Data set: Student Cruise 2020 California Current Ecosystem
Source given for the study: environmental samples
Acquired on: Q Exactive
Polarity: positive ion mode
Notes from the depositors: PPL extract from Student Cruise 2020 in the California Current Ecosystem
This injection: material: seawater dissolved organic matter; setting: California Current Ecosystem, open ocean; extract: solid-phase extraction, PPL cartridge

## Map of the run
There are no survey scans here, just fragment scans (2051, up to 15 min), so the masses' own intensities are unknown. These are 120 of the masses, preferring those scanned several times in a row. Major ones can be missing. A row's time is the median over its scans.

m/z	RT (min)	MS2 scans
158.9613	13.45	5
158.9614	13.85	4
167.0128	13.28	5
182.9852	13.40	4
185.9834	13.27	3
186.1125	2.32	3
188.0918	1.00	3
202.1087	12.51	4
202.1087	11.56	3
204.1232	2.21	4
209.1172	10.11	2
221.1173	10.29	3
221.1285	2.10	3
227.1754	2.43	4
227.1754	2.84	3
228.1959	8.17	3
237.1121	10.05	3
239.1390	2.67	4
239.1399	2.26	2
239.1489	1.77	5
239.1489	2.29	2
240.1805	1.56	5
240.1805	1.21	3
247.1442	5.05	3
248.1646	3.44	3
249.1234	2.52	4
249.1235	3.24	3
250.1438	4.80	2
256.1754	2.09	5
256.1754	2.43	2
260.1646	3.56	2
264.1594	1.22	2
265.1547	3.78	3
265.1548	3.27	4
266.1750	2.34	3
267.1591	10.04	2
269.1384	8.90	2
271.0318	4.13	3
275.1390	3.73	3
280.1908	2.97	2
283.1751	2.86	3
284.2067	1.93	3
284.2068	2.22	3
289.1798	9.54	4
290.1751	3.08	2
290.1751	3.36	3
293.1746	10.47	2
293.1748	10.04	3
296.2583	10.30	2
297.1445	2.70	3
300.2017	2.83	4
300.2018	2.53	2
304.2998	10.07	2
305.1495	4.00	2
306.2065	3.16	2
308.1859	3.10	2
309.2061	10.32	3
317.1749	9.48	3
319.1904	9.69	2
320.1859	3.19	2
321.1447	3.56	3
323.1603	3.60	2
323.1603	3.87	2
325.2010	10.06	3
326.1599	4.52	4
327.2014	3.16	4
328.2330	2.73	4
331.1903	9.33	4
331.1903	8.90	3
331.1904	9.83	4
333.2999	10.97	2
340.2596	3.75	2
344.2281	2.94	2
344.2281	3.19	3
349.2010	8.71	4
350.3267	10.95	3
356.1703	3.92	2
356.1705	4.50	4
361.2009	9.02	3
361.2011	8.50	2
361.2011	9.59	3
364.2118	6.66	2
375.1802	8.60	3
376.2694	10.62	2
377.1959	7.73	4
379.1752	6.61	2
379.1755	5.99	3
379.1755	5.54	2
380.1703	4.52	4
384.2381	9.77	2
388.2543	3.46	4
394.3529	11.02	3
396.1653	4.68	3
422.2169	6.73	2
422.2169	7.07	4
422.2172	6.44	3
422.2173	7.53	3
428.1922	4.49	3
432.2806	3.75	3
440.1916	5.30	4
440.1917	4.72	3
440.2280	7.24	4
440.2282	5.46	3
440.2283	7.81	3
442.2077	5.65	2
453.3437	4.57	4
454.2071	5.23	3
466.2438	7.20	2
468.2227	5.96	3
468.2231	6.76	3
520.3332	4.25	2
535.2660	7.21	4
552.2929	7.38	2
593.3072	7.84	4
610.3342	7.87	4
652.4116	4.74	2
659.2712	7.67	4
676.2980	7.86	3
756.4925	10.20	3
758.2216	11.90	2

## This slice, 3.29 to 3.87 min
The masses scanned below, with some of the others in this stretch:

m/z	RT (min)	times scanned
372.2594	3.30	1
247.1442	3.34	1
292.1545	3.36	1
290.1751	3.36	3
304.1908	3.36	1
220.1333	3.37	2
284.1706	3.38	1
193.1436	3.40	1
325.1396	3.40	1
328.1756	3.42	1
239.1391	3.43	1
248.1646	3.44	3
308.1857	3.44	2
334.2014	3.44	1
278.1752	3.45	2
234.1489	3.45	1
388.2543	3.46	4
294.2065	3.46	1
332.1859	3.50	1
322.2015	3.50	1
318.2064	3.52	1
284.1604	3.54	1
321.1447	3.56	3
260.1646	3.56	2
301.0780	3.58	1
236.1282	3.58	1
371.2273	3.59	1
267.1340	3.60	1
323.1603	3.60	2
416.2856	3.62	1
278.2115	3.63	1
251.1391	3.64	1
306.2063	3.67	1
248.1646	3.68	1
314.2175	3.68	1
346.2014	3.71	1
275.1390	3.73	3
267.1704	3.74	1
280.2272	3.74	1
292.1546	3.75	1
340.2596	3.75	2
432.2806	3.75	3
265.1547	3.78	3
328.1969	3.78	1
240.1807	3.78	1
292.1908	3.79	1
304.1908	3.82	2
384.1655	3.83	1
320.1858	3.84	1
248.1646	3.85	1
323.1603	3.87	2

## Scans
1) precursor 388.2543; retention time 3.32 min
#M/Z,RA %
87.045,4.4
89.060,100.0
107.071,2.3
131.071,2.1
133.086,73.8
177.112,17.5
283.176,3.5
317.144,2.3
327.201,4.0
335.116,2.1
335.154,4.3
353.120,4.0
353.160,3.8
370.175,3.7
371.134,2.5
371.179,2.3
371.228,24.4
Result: [M+NH4]+ of C16H34O9, probably Octaethylene glycol, OCCOCCOCCOCCOCCOCCOCCOCCO.
Possible structures for C16H34O9 [M+NH4]+ (probability):
- Octaethylene glycol, OCCOCCOCCOCCOCCOCCOCCOCCO: 0.89
- none of these: 0.11
Peaks:
- 87.045 C4H7O2+
- 89.060 C4H9O2+
- 177.112 C8H17O4+

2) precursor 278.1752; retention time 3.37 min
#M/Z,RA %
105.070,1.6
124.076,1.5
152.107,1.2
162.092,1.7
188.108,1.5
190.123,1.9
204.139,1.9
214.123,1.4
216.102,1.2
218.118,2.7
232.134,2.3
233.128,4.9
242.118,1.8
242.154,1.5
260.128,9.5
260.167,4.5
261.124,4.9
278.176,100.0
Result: Ion formula C16H24NO3+; adduct and structure open.
Peaks:
- 105.070 C8H9+
- 124.076 C7H10NO+
- 152.107 C9H14NO+
- 162.092 C10H12NO+
- 188.108 C12H14NO+
- 190.123 C12H16NO+
- 204.139 C13H18NO+
- 214.123 C14H16NO+
- 216.102 C13H14NO2+
- 218.118 C13H16NO2+
- 232.134 C14H18NO2+
- 242.154 C16H20NO+
- 278.176 C16H24NO3+ (precursor)

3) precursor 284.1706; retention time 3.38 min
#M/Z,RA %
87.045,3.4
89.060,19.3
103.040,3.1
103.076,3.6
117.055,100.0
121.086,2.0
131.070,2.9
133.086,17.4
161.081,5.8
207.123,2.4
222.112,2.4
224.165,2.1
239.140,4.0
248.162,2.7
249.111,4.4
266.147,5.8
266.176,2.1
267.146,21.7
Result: [M+NH4]+ of C11H22O7; best candidate, uncertain: COC(=O)COCCOCCOCCOCCO.
Possible structures for C11H22O7 [M+NH4]+ (probability):
- COC(=O)COCCOCCOCCOCCO: 0.67
- none of these: 0.33
Peaks:
- 89.060 C4H9O2+
- 117.055 C5H9O3+
- 267.146 C11H23O7+

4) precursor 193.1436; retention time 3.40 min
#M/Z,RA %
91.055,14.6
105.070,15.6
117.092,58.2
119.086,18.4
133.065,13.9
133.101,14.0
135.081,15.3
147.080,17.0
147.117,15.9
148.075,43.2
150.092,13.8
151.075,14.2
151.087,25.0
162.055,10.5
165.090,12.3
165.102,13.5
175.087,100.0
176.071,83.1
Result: Ion formula C9H21O4+; adduct and structure open. This scan alone may not settle the call.

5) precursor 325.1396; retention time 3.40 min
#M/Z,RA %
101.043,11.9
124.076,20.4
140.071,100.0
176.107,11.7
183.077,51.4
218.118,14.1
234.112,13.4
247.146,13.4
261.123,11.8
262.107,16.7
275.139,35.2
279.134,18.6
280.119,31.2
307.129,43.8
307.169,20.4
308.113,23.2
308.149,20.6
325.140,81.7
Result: C15H21N2O6+; most likely C15H20N2O6 as [M+H]+. No structure assigned.
Peaks:
- 124.076 C7H10NO+
- 140.071 C7H10NO2+
- 176.107 C11H14NO+
- 183.077 C8H11N2O3+
- 218.118 C13H16NO2+
- 247.146 C14H19N2O2+
- 280.119 C14H18NO5+
- 307.129 C15H19N2O5+
- 325.140 C15H21N2O6+ (precursor)

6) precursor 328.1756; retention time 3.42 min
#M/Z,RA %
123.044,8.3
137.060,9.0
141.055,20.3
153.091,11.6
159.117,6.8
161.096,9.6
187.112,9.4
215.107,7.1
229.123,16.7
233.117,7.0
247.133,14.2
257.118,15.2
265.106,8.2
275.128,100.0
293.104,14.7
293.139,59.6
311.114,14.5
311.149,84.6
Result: C16H26NO6+; most likely C16H22O6 as [M+NH4]+. No structure assigned.
Peaks:
- 123.044 C7H7O2+
- 137.060 C8H9O2+
- 141.055 C7H9O3+
- 153.091 C9H13O2+
- 159.117 C12H15+
- 161.096 C11H13O+
- 187.112 C13H15O+
- 215.107 C14H15O2+
- 229.123 C15H17O2+
- 247.133 C15H19O3+
- 257.118 C16H17O3+
- 275.128 C16H19O4+
- 293.139 C16H21O5+
- 311.149 C16H23O6+

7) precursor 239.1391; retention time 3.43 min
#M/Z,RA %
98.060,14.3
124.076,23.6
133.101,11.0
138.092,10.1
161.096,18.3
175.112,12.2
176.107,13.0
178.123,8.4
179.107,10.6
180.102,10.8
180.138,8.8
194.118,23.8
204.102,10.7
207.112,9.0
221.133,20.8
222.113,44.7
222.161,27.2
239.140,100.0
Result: Ion formula C12H19N2O3+; adduct and structure open.
Peaks:
- 98.060 C5H8NO+
- 124.076 C7H10NO+
- 138.092 C8H12NO+
- 161.096 C11H13O+
- 176.107 C11H14NO+
- 178.123 C11H16NO+
- 179.107 C11H15O2+
- 180.102 C10H14NO2+
- 194.118 C11H16NO2+
- 222.113 C12H16NO3+
- 239.140 C12H19N2O3+ (precursor)

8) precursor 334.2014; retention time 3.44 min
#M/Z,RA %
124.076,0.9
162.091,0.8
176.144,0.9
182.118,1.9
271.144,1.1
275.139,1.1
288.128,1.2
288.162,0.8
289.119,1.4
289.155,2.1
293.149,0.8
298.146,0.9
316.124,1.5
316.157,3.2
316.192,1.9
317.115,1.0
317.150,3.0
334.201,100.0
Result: Tentative composition C19H28NO4+.

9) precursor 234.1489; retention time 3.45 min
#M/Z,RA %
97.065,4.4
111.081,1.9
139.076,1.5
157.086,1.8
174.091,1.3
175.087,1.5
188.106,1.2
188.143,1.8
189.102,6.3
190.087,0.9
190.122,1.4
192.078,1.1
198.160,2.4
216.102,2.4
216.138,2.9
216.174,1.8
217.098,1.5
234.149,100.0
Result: Tentative composition C14H20NO2+.

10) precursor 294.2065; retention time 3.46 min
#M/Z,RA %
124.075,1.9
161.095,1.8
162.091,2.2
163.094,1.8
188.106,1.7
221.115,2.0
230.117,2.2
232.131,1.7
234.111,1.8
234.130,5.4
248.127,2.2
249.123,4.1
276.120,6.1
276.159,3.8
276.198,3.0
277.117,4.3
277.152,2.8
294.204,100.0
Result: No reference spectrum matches. No formula scored well. Neutral losses: H2O to 276.198.

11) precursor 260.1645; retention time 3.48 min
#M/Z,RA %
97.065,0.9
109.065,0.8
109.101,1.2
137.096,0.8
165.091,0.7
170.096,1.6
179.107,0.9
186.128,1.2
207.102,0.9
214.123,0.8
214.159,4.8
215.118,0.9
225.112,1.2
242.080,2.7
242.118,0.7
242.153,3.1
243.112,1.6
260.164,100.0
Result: Ion formula C16H22NO2+; adduct and structure open.
Peaks:
- 97.065 C6H9O+
- 109.065 C7H9O+
- 109.101 C8H13+
- 137.096 C9H13O+
- 165.091 C10H13O2+
- 170.096 C12H12N+
- 179.107 C11H15O2+
- 186.128 C13H16N+
- 214.123 C14H16NO+
- 214.159 C15H20N+
- 260.164 C16H22NO2+ (precursor)

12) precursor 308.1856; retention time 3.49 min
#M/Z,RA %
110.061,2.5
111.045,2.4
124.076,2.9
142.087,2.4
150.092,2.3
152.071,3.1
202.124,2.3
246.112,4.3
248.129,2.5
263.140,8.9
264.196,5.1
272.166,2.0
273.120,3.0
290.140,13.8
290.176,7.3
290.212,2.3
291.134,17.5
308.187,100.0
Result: Ion formula C17H26NO4+; adduct and structure open. This scan alone may not settle the call.
Peaks:
- 110.061 C6H8NO+
- 111.045 C6H7O2+
- 124.076 C7H10NO+
- 142.087 C7H12NO2+
- 150.092 C9H12NO+
- 152.071 C8H10NO2+
- 202.124 C13H16NO+
- 246.112 C14H16NO3+
- 248.129 C14H18NO3+
- 264.196 C16H26NO2+
- 272.166 C17H22NO2+
- 290.176 C17H24NO3+
- 308.187 C17H26NO4+ (precursor)

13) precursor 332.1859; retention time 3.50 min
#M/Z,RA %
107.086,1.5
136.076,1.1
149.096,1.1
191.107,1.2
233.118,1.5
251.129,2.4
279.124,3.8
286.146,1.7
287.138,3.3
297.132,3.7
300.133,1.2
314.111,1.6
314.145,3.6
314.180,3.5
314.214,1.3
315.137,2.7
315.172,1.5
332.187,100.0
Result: Tentative composition C19H26NO4+.

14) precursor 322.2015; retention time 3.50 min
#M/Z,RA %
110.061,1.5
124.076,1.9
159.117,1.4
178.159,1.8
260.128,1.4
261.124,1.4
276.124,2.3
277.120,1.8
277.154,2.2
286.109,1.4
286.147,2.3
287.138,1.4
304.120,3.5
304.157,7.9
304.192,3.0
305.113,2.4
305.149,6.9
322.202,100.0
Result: Tentative composition C18H28NO4+.

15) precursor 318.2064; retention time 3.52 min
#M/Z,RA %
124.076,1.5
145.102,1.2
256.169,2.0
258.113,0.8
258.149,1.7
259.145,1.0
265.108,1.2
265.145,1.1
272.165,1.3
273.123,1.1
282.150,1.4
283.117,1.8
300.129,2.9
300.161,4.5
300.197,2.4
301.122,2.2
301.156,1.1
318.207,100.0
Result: Tentative composition C19H28NO3+.
Peaks:
- 124.076 C7H10NO+
- 256.169 C17H22NO+
- 258.149 C16H20NO2+
- 272.165 C17H22NO2+
- 300.197 C19H26NO2+
- 318.207 C19H28NO3+ (precursor)

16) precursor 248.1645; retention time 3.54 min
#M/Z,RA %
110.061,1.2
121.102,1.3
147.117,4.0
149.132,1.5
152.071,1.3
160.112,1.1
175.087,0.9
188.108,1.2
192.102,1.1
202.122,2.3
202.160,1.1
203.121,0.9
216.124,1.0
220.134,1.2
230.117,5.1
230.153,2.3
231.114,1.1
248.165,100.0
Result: Ion formula C15H22NO2+; adduct and structure open.
Peaks:
- 110.061 C6H8NO+
- 121.102 C9H13+
- 147.117 C11H15+
- 149.132 C11H17+
- 152.071 C8H10NO2+
- 160.112 C11H14N+
- 188.108 C12H14NO+
- 192.102 C11H14NO2+
- 202.160 C14H20N+
- 220.134 C13H18NO2+
- 248.165 C15H22NO2+ (precursor)

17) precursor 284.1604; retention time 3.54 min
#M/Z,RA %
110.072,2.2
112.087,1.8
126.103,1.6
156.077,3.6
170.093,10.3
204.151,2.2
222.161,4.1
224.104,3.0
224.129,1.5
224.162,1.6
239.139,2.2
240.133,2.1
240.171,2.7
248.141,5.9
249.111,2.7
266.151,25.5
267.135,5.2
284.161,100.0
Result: Tentative composition C13H22N3O4+.
Peaks:
- 110.072 C5H8N3+
- 112.087 C5H10N3+
- 126.103 C6H12N3+
- 156.077 C6H10N3O2+
- 170.093 C7H12N3O2+
- 204.151 C12H18N3+
- 222.161 C12H20N3O+
- 224.104 C10H14N3O3+
- 224.129 C12H18NO3+
- 239.139 C12H19N2O3+
- 240.171 C12H22N3O2+
- 248.141 C13H18N3O2+
- 266.151 C13H20N3O3+
- 267.135 C13H19N2O4+
- 284.161 C13H22N3O4+ (precursor)

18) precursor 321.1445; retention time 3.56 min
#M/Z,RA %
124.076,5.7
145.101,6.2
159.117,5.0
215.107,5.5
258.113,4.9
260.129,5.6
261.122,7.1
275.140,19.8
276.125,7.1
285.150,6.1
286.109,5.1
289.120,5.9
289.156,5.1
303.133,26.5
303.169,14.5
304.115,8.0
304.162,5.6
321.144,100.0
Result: Ion formula C16H21N2O5+; adduct and structure open.
Peaks:
- 124.076 C7H10NO+
- 159.117 C12H15+
- 215.107 C14H15O2+
- 258.113 C15H16NO3+
- 260.129 C15H18NO3+
- 275.140 C15H19N2O3+
- 276.125 C15H18NO4+
- 286.109 C16H16NO4+
- 289.120 C15H17N2O4+
- 321.144 C16H21N2O5+ (precursor)

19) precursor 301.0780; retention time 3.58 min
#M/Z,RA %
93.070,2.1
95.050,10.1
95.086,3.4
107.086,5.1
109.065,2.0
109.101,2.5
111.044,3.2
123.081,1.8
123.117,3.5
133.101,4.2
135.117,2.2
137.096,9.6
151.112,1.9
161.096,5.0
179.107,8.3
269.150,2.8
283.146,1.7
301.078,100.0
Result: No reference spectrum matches. No formula scored well. Small ions: 137.096 C9H13O+, 123.081 C8H11O+, 111.044 C6H7O2+, 109.065 C7H9O+, 107.086 C8H11+, 95.086 C7H11+, 95.050 C6H7O+, 93.070 C7H9+.

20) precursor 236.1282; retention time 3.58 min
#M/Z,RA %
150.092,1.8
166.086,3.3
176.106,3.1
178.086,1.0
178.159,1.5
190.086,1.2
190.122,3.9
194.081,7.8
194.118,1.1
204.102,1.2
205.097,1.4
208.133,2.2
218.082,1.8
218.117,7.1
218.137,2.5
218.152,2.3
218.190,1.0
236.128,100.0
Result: Ion formula C13H18NO3+; adduct and structure open.
Peaks:
- 150.092 C9H12NO+
- 166.086 C9H12NO2+
- 178.086 C10H12NO2+
- 190.122 C12H16NO+
- 194.081 C10H12NO3+
- 194.118 C11H16NO2+
- 204.102 C12H14NO2+
- 208.133 C12H18NO2+
- 218.117 C13H16NO2+
- 236.128 C13H18NO3+ (precursor)

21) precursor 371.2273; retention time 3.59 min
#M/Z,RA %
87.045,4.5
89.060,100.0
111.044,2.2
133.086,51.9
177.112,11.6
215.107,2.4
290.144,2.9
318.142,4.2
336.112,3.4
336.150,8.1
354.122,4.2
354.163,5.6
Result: [M+H]+ of C16H34O9, probably Octaethylene glycol, OCCOCCOCCOCCOCCOCCOCCOCCO.
Possible structures for C16H34O9 [M+H]+ (probability):
- Octaethylene glycol, OCCOCCOCCOCCOCCOCCOCCOCCO: 0.88
- none of these: 0.12
Peaks:
- 87.045 C4H7O2+
- 89.060 C4H9O2+
- 177.112 C8H17O4+

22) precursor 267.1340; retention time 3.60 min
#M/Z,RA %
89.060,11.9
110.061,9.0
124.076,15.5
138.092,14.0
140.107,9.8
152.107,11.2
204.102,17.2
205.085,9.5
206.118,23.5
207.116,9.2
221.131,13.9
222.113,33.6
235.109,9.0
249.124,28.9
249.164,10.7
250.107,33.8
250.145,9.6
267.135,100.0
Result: Ion formula C13H19N2O4+; adduct and structure open.
Peaks:
- 89.060 C4H9O2+
- 110.061 C6H8NO+
- 124.076 C7H10NO+
- 138.092 C8H12NO+
- 140.107 C8H14NO+
- 152.107 C9H14NO+
- 204.102 C12H14NO2+
- 206.118 C12H16NO2+
- 222.113 C12H16NO3+
- 235.109 C12H15N2O3+
- 249.124 C13H17N2O3+
- 267.135 C13H19N2O4+ (precursor)

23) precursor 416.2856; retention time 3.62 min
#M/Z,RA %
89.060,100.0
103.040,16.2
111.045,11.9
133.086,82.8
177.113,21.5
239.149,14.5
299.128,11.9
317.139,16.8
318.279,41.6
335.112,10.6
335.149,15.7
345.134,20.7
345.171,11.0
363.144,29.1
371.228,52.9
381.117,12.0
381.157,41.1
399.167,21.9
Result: C18H42NO9+; most likely C18H38O9 as [M+NH4]+. No structure assigned.
Peaks:
- 89.060 C4H9O2+
- 103.040 C4H7O3+
- 111.045 C6H7O2+
- 177.113 C8H17O4+
- 239.149 C10H23O6+
- 371.228 C16H35O9+

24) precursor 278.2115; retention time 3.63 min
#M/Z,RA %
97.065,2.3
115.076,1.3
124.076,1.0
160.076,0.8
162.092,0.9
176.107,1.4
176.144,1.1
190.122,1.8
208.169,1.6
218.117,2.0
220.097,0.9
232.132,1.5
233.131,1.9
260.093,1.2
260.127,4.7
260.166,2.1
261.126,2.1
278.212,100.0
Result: Tentative composition C17H28NO2+.

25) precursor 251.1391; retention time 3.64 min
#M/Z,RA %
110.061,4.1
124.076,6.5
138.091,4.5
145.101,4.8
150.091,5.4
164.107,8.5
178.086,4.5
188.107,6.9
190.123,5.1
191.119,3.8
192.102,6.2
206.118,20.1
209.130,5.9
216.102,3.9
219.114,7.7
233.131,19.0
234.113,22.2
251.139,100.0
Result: C13H19N2O3+; most likely C13H18N2O3 as [M+H]+. No structure assigned.
Peaks:
- 110.061 C6H8NO+
- 124.076 C7H10NO+
- 138.091 C8H12NO+
- 150.091 C9H12NO+
- 164.107 C10H14NO+
- 178.086 C10H12NO2+
- 188.107 C12H14NO+
- 190.123 C12H16NO+
- 191.119 C11H15N2O+
- 192.102 C11H14NO2+
- 206.118 C12H16NO2+
- 209.130 C11H17N2O2+
- 216.102 C13H14NO2+
- 219.114 C12H15N2O2+
- 234.113 C13H16NO3+
- 251.139 C13H19N2O3+ (precursor)

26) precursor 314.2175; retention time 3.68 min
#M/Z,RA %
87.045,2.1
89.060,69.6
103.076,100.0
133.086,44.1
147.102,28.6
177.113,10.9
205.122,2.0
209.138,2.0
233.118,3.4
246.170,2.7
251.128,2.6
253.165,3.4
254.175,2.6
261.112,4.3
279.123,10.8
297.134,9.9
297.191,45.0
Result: C13H32NO7+; most likely C13H28O7 as [M+NH4]+. No structure assigned.
Possible structures for C13H28O7 [M+NH4]+ (probability):
- hexaethylene glycol monomethyl ether, COCCOCCOCCOCCOCCOCCO: 0.46
- none of these: 0.54
Peaks:
- 89.060 C4H9O2+
- 103.076 C5H11O2+
- 147.102 C7H15O3+
- 297.191 C13H29O7+

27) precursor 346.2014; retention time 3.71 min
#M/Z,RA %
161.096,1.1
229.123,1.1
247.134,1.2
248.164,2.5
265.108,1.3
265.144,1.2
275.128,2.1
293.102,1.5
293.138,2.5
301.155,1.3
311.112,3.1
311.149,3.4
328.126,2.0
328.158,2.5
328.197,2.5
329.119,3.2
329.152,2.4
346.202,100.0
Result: Tentative composition C20H28NO4+.

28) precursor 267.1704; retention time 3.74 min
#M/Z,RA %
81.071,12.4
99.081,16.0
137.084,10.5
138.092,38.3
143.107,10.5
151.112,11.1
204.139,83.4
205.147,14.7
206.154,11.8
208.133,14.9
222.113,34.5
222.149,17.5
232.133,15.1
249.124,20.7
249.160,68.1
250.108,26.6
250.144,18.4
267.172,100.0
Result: Ion formula C14H23N2O3+; adduct and structure open.
Peaks:
- 81.071 C6H9+
- 99.081 C6H11O+
- 137.084 C8H11NO+•
- 138.092 C8H12NO+
- 143.107 C8H15O2+
- 151.112 C10H15O+
- 204.139 C13H18NO+
- 205.147 C13H19NO+•
- 206.154 C13H20NO+
- 208.133 C12H18NO2+
- 222.113 C12H16NO3+
- 232.133 C14H18NO2+
- 249.160 C14H21N2O2+
- 250.144 C14H20NO3+
- 267.172 C14H23N2O3+ (precursor)

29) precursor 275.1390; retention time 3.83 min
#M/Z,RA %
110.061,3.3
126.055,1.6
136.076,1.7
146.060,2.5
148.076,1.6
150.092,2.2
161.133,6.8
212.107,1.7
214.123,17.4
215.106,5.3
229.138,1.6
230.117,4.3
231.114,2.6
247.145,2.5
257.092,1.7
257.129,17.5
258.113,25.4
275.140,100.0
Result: Ion formula C15H19N2O3+; adduct and structure open.
Peaks:
- 110.061 C6H8NO+
- 126.055 C6H8NO2+
- 136.076 C8H10NO+
- 146.060 C9H8NO+
- 148.076 C9H10NO+
- 150.092 C9H12NO+
- 161.133 C12H17+
- 212.107 C14H14NO+
- 214.123 C14H16NO+
- 230.117 C14H16NO2+
- 231.114 C13H15N2O2+
- 247.145 C14H19N2O2+
- 257.129 C15H17N2O2+
- 258.113 C15H16NO3+
- 275.140 C15H19N2O3+ (precursor)

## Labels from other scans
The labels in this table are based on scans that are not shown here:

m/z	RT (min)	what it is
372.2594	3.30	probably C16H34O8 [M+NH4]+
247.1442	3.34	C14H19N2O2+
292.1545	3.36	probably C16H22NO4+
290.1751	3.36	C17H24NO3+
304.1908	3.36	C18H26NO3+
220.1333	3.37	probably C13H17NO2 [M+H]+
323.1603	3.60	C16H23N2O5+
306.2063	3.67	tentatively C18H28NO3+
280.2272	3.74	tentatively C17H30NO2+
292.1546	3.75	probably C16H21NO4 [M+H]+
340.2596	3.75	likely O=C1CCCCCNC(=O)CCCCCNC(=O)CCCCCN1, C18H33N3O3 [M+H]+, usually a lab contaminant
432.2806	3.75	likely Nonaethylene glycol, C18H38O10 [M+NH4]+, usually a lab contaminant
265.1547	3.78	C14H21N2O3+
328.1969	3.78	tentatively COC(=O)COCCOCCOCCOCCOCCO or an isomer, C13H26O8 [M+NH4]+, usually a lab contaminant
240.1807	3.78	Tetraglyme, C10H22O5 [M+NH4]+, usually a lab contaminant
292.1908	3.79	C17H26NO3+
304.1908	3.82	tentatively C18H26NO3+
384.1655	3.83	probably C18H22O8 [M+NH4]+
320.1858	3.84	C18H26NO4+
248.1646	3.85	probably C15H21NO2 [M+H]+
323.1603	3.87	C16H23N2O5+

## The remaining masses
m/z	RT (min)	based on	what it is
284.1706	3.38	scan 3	tentatively COC(=O)COCCOCCOCCOCCO, C11H22O7 [M+NH4]+, usually a lab contaminant
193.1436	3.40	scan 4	probably C9H21O4+
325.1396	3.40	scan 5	probably C15H20N2O6 [M+H]+
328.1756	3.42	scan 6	probably C16H22O6 [M+NH4]+
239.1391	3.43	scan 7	C12H19N2O3+
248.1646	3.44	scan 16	C15H22NO2+
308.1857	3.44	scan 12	probably C17H26NO4+
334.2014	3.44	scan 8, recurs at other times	tentatively C19H28NO4+ (perhaps background, or a peak's tail)
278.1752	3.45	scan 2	C16H24NO3+
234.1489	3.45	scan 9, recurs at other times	tentatively C14H20NO2+ (perhaps background, or a peak's tail)
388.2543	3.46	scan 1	likely Octaethylene glycol, C16H34O9 [M+NH4]+, usually a lab contaminant
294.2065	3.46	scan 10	not assigned
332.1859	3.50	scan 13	tentatively C19H26NO4+
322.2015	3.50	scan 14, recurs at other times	tentatively C18H28NO4+ (perhaps background, or a peak's tail)
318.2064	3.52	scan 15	tentatively C19H28NO3+
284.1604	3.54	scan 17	tentatively C13H22N3O4+
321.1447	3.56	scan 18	C16H21N2O5+
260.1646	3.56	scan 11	C16H22NO2+
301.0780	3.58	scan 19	not assigned
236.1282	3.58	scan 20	C13H18NO3+
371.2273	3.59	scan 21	likely Octaethylene glycol, C16H34O9 [M+H]+, usually a lab contaminant
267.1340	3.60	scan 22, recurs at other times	C13H19N2O4+ (perhaps background, or a peak's tail)
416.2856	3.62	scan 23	probably C18H38O9 [M+NH4]+
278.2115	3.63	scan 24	tentatively C17H28NO2+
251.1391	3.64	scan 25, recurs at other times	probably C13H18N2O3 [M+H]+ (perhaps background, or a peak's tail)
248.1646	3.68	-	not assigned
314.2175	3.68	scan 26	probably C13H28O7 [M+NH4]+
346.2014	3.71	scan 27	tentatively C20H28NO4+
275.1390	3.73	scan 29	C15H19N2O3+
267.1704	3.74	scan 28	C14H23N2O3+